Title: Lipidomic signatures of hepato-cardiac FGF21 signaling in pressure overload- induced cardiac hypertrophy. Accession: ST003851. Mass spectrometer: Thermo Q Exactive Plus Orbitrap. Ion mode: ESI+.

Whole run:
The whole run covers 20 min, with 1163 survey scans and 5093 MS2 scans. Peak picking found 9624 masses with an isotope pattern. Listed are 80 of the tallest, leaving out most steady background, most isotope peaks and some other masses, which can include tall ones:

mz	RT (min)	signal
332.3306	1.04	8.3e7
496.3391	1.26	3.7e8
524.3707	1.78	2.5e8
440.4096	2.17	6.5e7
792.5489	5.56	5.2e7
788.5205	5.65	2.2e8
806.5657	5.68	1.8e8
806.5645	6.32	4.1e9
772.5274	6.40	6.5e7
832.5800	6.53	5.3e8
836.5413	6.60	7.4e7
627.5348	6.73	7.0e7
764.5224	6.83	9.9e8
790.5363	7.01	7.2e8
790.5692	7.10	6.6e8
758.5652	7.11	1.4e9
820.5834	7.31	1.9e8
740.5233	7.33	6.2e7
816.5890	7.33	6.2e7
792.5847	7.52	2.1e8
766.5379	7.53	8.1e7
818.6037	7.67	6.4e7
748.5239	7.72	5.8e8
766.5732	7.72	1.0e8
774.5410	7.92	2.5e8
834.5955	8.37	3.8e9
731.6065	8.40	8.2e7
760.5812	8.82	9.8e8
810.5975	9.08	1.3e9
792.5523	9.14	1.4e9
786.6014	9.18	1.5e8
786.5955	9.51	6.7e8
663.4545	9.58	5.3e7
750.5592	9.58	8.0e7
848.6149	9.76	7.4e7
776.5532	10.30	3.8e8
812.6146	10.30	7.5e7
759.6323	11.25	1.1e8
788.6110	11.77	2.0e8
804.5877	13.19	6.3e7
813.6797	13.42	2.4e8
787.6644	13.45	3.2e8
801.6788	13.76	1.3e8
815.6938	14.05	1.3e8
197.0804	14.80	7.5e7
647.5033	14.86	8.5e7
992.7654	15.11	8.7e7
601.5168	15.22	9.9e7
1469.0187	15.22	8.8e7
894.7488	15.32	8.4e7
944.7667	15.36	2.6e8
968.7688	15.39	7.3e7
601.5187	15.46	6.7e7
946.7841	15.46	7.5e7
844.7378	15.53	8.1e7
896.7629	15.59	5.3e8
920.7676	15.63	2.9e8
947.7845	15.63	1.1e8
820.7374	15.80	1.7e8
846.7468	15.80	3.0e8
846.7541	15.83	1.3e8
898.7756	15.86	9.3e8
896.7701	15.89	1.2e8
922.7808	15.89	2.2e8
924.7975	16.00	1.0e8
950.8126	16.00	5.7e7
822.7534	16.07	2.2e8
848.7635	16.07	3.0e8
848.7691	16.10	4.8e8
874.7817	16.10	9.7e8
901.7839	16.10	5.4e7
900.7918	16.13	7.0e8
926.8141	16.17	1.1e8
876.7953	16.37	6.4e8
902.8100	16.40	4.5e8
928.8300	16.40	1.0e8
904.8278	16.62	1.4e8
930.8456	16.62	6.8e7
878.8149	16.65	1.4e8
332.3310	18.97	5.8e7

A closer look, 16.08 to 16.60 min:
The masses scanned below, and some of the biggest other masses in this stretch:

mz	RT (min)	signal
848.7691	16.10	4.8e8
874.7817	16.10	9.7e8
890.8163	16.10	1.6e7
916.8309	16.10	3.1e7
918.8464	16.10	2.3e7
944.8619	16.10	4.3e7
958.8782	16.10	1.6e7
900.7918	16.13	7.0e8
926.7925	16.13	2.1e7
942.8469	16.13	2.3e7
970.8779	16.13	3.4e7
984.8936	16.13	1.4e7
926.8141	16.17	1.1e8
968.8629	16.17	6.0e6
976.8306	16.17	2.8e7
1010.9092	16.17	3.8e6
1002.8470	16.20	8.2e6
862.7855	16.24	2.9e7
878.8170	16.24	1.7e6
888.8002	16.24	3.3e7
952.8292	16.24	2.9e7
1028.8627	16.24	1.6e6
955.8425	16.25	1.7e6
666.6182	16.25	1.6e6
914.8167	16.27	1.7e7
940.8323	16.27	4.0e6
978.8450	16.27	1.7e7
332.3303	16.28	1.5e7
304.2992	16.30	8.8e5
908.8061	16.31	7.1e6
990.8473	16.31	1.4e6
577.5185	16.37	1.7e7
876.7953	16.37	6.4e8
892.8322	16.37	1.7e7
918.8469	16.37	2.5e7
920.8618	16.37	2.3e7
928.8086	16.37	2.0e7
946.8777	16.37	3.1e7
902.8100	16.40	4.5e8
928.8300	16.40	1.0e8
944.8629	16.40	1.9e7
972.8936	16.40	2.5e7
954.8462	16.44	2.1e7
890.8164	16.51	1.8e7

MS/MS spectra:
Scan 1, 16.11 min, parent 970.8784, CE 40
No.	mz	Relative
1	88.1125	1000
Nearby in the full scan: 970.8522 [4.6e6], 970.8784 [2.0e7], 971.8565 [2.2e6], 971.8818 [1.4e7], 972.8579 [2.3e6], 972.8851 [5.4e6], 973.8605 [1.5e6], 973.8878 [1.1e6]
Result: Ion formula probably C62H116NO6+. This scan alone may not settle the call. Estimated probability 0.86.

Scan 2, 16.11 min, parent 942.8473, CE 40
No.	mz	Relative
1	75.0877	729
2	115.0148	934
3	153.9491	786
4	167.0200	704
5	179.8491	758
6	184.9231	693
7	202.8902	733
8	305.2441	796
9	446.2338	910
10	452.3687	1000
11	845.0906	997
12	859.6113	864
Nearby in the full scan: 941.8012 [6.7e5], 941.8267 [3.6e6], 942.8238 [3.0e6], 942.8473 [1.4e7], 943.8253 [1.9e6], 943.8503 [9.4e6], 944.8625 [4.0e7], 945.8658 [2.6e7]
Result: Ion formula probably C60H112NO6+.

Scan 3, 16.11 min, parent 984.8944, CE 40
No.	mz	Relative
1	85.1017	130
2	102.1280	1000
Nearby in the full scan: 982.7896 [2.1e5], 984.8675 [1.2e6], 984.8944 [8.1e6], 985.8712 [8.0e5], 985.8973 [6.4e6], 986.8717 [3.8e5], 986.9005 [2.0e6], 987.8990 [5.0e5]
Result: Ion formula probably C63H118NO6+. Estimated probability 0.88.
Annotated peaks:
- 85.1017 C6H13+

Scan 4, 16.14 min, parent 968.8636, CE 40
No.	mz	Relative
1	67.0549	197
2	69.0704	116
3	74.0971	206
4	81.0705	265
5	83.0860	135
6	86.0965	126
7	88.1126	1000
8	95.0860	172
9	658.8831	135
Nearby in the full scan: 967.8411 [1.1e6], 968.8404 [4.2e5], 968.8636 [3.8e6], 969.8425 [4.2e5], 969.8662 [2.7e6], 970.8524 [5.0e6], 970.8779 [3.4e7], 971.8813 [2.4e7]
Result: The ion is C62H114NO6+. Estimated probability 0.92. Likely class: Glycerolipids.
Annotated peaks:
- 67.0549 C5H7+
- 69.0704 C5H9+
- 81.0705 C6H9+
- 83.0860 C6H11+
- 95.0860 C7H11+

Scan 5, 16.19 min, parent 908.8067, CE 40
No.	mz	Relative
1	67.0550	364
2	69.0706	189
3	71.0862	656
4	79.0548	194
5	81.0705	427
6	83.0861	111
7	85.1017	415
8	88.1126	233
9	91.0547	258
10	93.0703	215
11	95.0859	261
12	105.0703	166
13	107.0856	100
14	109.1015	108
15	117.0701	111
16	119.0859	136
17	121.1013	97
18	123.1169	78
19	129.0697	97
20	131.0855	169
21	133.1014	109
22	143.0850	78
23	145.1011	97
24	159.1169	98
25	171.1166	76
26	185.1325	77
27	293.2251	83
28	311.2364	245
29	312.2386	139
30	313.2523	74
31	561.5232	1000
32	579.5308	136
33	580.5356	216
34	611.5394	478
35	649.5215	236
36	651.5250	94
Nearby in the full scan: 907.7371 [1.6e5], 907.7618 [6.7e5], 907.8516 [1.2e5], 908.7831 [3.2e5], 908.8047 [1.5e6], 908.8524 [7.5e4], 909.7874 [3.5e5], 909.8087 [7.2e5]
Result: The ion is C59H106NO5+. Estimated probability 0.99.
Annotated peaks:
- 67.0550 C5H7+
- 69.0706 C5H9+
- 71.0862 C5H11+
- 79.0548 C6H7+
- 81.0705 C6H9+
- 83.0861 C6H11+
- 85.1017 C6H13+
- 91.0547 C7H7+
- 93.0703 C7H9+
- 95.0859 C7H11+
- 105.0703 C8H9+
- 107.0856 C8H11+
- 109.1015 C8H13+
- 117.0701 C9H9+
- 119.0859 C9H11+
- 121.1013 C9H13+
- 123.1169 C9H15+
- 129.0697 C10H9+
- 131.0855 C10H11+
- 133.1014 C10H13+
- 143.0850 C11H11+
- 145.1011 C11H13+
- 159.1169 C12H15+
- 171.1166 C13H15+
- 185.1325 C14H17+
- 311.2364 C22H31O+
- 313.2523 C22H33O+
- 561.5232 C37H69O3+
- 611.5394 C41H71O3+

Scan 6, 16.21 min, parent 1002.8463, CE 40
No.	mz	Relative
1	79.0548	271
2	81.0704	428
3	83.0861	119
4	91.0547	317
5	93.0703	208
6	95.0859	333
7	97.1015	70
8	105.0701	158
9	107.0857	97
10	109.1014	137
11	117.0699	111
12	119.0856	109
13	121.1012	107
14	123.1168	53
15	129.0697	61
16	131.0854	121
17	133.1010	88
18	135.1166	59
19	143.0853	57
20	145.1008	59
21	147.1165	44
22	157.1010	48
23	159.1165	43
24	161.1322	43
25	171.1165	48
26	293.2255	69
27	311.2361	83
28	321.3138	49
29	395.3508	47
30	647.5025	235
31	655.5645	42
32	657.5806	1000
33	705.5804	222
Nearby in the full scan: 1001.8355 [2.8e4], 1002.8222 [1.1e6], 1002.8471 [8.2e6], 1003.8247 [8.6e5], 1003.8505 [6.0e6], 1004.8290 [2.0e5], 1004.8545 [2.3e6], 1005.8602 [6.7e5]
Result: Lipid: TG 62:9 (C65H108O6, [M+NH4]+). Only the total of carbons and double bonds is known.
Annotated peaks:
- 79.0548 C6H7+
- 81.0704 C6H9+
- 83.0861 C6H11+
- 91.0547 C7H7+
- 93.0703 C7H9+
- 95.0859 C7H11+
- 97.1015 C7H13+
- 105.0701 C8H9+
- 107.0857 C8H11+
- 109.1014 C8H13+
- 117.0699 C9H9+
- 119.0856 C9H11+
- 121.1012 C9H13+
- 123.1168 C9H15+
- 129.0697 C10H9+
- 131.0854 C10H11+
- 133.1010 C10H13+
- 135.1166 C10H15+
- 143.0853 C11H11+
- 145.1008 C11H13+
- 147.1165 C11H15+
- 157.1010 C12H13+
- 159.1165 C12H15+
- 161.1322 C12H17+
- 171.1165 C13H15+
- 311.2361 C22H31O+
- 647.5025 C43H67O4+
- 655.5645 C43H75O4+
- 657.5806 C43H77O4+
- 705.5804 C47H77O4+

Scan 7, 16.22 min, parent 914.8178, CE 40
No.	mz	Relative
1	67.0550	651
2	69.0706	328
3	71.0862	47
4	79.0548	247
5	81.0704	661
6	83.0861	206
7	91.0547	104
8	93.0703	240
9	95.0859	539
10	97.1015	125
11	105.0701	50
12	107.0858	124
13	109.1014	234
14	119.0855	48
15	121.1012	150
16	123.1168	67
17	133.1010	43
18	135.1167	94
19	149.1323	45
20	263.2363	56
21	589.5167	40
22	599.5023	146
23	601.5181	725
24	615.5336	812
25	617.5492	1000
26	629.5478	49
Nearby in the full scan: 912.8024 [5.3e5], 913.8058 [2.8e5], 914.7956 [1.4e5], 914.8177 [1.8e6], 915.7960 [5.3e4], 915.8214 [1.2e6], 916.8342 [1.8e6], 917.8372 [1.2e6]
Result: Level 3: TG 55:4 | C58H104O6 | [M+NH4]+.
Annotated peaks:
- 67.0550 C5H7+
- 69.0706 C5H9+
- 71.0862 C5H11+
- 79.0548 C6H7+
- 81.0704 C6H9+
- 83.0861 C6H11+
- 91.0547 C7H7+
- 93.0703 C7H9+
- 95.0859 C7H11+
- 97.1015 C7H13+
- 105.0701 C8H9+
- 107.0858 C8H11+
- 109.1014 C8H13+
- 119.0855 C9H11+
- 121.1012 C9H13+
- 123.1168 C9H15+
- 133.1010 C10H13+
- 135.1167 C10H15+
- 149.1323 C11H17+
- 263.2363 C18H31O+
- 599.5023 C39H67O4+
- 601.5181 C39H69O4+
- 615.5336 C40H71O4+
- 617.5492 C40H73O4+

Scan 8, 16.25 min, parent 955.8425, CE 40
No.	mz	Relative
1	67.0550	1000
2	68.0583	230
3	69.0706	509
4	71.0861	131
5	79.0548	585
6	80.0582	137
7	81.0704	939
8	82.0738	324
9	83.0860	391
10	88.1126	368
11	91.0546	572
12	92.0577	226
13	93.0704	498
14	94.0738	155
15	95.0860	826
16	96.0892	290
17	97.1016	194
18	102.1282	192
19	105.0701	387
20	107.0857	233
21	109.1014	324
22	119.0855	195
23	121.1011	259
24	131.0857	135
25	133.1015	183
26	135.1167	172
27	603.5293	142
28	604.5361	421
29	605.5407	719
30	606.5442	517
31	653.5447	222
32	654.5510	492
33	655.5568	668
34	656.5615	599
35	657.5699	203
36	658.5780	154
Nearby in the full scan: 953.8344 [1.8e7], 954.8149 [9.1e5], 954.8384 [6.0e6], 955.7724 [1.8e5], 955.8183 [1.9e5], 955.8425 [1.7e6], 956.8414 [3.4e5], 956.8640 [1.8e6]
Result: The ion is C60H111N2O6+. This ion alone may not settle the call. Estimated probability 0.97.
Annotated peaks:
- 67.0550 C5H7+
- 69.0706 C5H9+
- 71.0861 C5H11+
- 79.0548 C6H7+
- 81.0704 C6H9+
- 83.0860 C6H11+
- 88.1126 C5H14N+
- 91.0546 C7H7+
- 93.0704 C7H9+
- 95.0860 C7H11+
- 97.1016 C7H13+
- 102.1282 C6H16N+
- 105.0701 C8H9+
- 107.0857 C8H11+
- 109.1014 C8H13+
- 119.0855 C9H11+
- 121.1011 C9H13+
- 131.0857 C10H11+
- 133.1015 C10H13+
- 135.1167 C10H15+
- 603.5293 C34H71N2O6+
- 605.5407 C38H71NO4+•
- 606.5442 C38H72NO4+
- 653.5447 C38H73N2O6+
- 654.5510 C42H72NO4+
- 655.5568 C42H73NO4+•
- 656.5615 C42H74NO4+
- 657.5699 C42H75NO4+•
- 658.5780 C42H76NO4+

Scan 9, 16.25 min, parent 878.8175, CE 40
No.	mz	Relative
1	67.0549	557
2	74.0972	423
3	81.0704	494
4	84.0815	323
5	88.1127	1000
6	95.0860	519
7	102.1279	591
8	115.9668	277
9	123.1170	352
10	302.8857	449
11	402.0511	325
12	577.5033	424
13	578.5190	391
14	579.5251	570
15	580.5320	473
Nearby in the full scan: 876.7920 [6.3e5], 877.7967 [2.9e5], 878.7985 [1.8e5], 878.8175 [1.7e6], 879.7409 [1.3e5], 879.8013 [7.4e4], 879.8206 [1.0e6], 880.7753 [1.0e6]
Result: The ion is C55H108NO6+. Estimated probability 1.00.
Annotated peaks:
- 67.0549 C5H7+
- 81.0704 C6H9+
- 95.0860 C7H11+
- 123.1170 C9H15+
- 578.5190 C36H68NO4+
- 580.5320 C36H70NO4+

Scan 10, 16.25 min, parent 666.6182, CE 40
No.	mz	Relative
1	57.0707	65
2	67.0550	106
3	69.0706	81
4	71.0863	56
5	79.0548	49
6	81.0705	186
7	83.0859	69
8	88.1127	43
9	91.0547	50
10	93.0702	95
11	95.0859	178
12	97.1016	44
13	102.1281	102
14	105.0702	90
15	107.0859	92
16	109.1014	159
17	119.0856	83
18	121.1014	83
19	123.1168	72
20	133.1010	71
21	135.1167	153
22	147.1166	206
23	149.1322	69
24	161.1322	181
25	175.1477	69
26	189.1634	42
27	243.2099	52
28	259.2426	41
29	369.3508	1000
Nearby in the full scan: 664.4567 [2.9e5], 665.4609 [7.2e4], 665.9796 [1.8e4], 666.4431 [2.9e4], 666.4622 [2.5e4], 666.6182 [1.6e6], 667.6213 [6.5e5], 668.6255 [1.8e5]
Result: The ion is C45H80NO2+. Estimated probability 1.00. Likely class: Steroids and steroid derivatives.
Annotated peaks:
- 57.0707 C4H9+
- 67.0550 C5H7+
- 69.0706 C5H9+
- 71.0863 C5H11+
- 79.0548 C6H7+
- 81.0705 C6H9+
- 83.0859 C6H11+
- 91.0547 C7H7+
- 93.0702 C7H9+
- 95.0859 C7H11+
- 97.1016 C7H13+
- 105.0702 C8H9+
- 107.0859 C8H11+
- 109.1014 C8H13+
- 119.0856 C9H11+
- 121.1014 C9H13+
- 123.1168 C9H15+
- 133.1010 C10H13+
- 135.1167 C10H15+
- 147.1166 C11H15+
- 149.1322 C11H17+
- 161.1322 C12H17+
- 175.1477 C13H19+
- 189.1634 C14H21+
- 259.2426 C19H31+
- 369.3508 C27H45+

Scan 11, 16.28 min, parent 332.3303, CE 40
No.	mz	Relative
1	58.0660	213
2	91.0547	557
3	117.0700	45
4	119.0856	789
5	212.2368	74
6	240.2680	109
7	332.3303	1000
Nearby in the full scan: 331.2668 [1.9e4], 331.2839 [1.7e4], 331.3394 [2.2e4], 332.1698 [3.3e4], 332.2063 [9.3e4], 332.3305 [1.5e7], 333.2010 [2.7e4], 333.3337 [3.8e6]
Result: Ion formula probably C23H42N+. Estimated probability 0.79.
Annotated peaks:
- 58.0660 C3H8N+
- 91.0547 C7H7+
- 117.0700 C9H9+
- 119.0856 C9H11+
- 212.2368 C14H30N+
- 240.2680 C16H34N+ loss of C7H8
- 332.3303 C23H42N+ (precursor)

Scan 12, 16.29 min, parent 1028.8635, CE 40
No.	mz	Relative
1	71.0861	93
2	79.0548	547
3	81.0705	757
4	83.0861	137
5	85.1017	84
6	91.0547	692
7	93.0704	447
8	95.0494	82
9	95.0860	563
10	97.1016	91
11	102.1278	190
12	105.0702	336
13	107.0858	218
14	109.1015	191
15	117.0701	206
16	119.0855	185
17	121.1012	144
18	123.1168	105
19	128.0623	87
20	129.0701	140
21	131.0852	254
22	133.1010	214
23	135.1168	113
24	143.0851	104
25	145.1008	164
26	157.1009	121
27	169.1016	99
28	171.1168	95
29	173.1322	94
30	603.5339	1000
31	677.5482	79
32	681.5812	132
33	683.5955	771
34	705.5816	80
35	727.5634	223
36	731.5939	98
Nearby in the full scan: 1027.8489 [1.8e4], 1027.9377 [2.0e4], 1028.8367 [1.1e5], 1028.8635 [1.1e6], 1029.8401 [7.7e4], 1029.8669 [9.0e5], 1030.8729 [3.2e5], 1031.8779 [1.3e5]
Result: The ion is C65H115NNaO6+. This ion alone may not settle the call. Estimated probability 0.91.
Annotated peaks:
- 71.0861 C5H11+
- 79.0548 C6H7+
- 81.0705 C6H9+
- 83.0861 C6H11+
- 85.1017 C6H13+
- 91.0547 C7H7+
- 93.0704 C7H9+
- 95.0494 C6H7O+
- 95.0860 C7H11+
- 97.1016 C7H13+
- 102.1278 C6H16N+
- 105.0702 C8H9+
- 107.0858 C8H11+
- 109.1015 C8H13+
- 117.0701 C9H9+
- 119.0855 C9H11+
- 121.1012 C9H13+
- 123.1168 C9H15+
- 129.0701 C10H9+
- 131.0852 C10H11+
- 133.1010 C10H13+
- 135.1168 C10H15+
- 143.0851 C11H11+
- 145.1008 C11H13+
- 157.1009 C12H13+
- 169.1016 C13H13+
- 171.1168 C13H15+
- 173.1322 C13H17+
- 677.5482 C43H74NaO4+
- 727.5634 C47H76NaO4+
- 731.5939 C47H80NaO4+

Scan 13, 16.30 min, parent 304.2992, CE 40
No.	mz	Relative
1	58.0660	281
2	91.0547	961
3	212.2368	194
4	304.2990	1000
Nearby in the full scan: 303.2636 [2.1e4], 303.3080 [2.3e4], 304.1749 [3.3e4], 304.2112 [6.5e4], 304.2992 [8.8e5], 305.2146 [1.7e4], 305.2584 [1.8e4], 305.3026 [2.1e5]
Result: Benzododecinium, CCCCCCCCCCCC[N+](C)(C)Cc1ccccc1 or a close isomer (C21H38N, [M]+). Estimated probability 0.97.
Annotated peaks:
- 58.0660 C3H8N+
- 91.0547 C7H7+
- 212.2368 C14H30N+ loss of C7H8
- 304.2990 C21H38N+ (precursor)

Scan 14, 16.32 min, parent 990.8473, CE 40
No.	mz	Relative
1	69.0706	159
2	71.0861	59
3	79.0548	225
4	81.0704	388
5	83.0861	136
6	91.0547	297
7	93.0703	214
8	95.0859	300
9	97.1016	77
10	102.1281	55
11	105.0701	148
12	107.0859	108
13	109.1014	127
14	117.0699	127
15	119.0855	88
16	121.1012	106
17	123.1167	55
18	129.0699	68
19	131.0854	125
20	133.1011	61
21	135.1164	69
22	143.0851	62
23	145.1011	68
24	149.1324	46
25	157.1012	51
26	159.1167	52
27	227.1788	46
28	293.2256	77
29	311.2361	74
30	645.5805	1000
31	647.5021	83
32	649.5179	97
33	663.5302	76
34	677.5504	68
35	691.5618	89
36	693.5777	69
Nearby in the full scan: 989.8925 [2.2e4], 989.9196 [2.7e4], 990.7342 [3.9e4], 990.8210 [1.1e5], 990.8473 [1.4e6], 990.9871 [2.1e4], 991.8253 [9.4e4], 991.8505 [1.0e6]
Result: Likely formula C64H108O6 ([M+NH4]+, ion C64H112NO6+). Estimated probability 0.99.
Annotated peaks:
- 69.0706 C5H9+
- 71.0861 C5H11+
- 79.0548 C6H7+
- 81.0704 C6H9+
- 83.0861 C6H11+
- 91.0547 C7H7+
- 93.0703 C7H9+
- 95.0859 C7H11+
- 97.1016 C7H13+
- 105.0701 C8H9+
- 107.0859 C8H11+
- 109.1014 C8H13+
- 117.0699 C9H9+
- 119.0855 C9H11+
- 121.1012 C9H13+
- 123.1167 C9H15+
- 129.0699 C10H9+
- 131.0854 C10H11+
- 133.1011 C10H13+
- 135.1164 C10H15+
- 143.0851 C11H11+
- 145.1011 C11H13+
- 149.1324 C11H17+
- 157.1012 C12H13+
- 159.1167 C12H15+
- 293.2256 C22H29+
- 645.5805 C42H77O4+
- 647.5021 C43H67O4+
- 649.5179 C43H69O4+
- 677.5504 C45H73O4+

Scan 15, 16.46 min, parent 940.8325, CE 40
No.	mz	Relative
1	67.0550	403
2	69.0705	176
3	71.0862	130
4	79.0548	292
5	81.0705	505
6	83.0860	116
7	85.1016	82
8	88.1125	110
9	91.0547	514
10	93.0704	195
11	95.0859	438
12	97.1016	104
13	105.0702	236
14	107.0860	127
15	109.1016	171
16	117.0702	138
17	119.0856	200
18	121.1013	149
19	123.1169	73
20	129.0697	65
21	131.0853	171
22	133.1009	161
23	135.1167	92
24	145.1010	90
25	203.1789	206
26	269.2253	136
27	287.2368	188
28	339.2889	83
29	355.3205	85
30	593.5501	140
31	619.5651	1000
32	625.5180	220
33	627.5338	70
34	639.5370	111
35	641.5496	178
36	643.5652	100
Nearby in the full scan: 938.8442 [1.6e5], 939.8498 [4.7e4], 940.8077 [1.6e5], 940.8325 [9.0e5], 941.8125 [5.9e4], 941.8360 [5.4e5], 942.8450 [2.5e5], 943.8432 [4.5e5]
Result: Likely formula C60H106O6 ([M+NH4]+, ion C60H110NO6+). Estimated probability 0.98.
Annotated peaks:
- 67.0550 C5H7+
- 69.0705 C5H9+
- 71.0862 C5H11+
- 79.0548 C6H7+
- 81.0705 C6H9+
- 83.0860 C6H11+
- 85.1016 C6H13+
- 91.0547 C7H7+
- 93.0704 C7H9+
- 95.0859 C7H11+
- 97.1016 C7H13+
- 105.0702 C8H9+
- 107.0860 C8H11+
- 109.1016 C8H13+
- 117.0702 C9H9+
- 119.0856 C9H11+
- 121.1013 C9H13+
- 123.1169 C9H15+
- 129.0697 C10H9+
- 131.0853 C10H11+
- 133.1009 C10H13+
- 135.1167 C10H15+
- 145.1010 C11H13+
- 287.2368 C20H31O+
- 339.2889 C21H39O3+
- 355.3205 C22H43O3+
- 593.5501 C38H73O4+
- 619.5651 C40H75O4+
- 625.5180 C41H69O4+
- 627.5338 C41H71O4+
- 639.5370 C42H71O4+
- 641.5496 C42H73O4+
- 643.5652 C42H75O4+

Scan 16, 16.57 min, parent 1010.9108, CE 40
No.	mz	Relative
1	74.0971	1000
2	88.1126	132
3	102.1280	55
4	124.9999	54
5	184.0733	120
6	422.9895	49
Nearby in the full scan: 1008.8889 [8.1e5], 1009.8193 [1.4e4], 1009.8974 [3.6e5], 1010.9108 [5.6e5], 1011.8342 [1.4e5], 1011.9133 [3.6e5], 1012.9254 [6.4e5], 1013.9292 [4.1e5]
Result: The ion is C65H120NO6+. Estimated probability 0.94. Likely class: Glycerolipids.

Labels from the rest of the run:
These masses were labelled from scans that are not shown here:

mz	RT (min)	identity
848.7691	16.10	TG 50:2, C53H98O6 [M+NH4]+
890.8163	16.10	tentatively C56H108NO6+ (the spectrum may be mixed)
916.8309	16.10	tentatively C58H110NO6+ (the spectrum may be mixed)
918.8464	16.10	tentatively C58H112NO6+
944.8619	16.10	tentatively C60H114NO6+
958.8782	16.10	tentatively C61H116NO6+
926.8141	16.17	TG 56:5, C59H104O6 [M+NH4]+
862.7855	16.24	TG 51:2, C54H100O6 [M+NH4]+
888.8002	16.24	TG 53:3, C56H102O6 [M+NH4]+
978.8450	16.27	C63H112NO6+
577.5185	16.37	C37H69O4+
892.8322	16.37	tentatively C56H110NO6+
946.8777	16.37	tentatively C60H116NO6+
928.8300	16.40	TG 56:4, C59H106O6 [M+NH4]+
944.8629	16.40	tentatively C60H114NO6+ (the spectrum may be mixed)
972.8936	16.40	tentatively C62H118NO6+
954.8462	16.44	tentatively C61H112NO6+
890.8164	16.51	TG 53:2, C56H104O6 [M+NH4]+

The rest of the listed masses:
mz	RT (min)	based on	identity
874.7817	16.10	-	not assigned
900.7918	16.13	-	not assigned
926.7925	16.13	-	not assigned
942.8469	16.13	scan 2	tentatively C60H112NO6+
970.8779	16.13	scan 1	tentatively C62H116NO6+
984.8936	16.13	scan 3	tentatively C63H118NO6+
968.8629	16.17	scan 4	C62H114NO6+
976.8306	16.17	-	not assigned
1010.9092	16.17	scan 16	C65H120NO6+
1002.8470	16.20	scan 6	TG 62:9, C65H108O6 [M+NH4]+
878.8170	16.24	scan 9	C55H108NO6+
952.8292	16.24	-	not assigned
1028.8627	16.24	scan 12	probably C65H115NNaO6+
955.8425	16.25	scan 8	probably C60H111N2O6+
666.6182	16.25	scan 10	C45H80NO2+
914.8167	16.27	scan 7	TG 55:4, C58H104O6 [M+NH4]+
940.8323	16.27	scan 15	probably C60H106O6 [M+NH4]+
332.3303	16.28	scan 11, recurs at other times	tentatively C23H42N+ (perhaps background, or a peak's tail)
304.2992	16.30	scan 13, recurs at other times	Benzododecinium or an isomer, C21H38N [M]+, usually a lab contaminant (perhaps background, or a peak's tail)
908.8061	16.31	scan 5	C59H106NO5+
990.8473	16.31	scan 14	probably C64H108O6 [M+NH4]+
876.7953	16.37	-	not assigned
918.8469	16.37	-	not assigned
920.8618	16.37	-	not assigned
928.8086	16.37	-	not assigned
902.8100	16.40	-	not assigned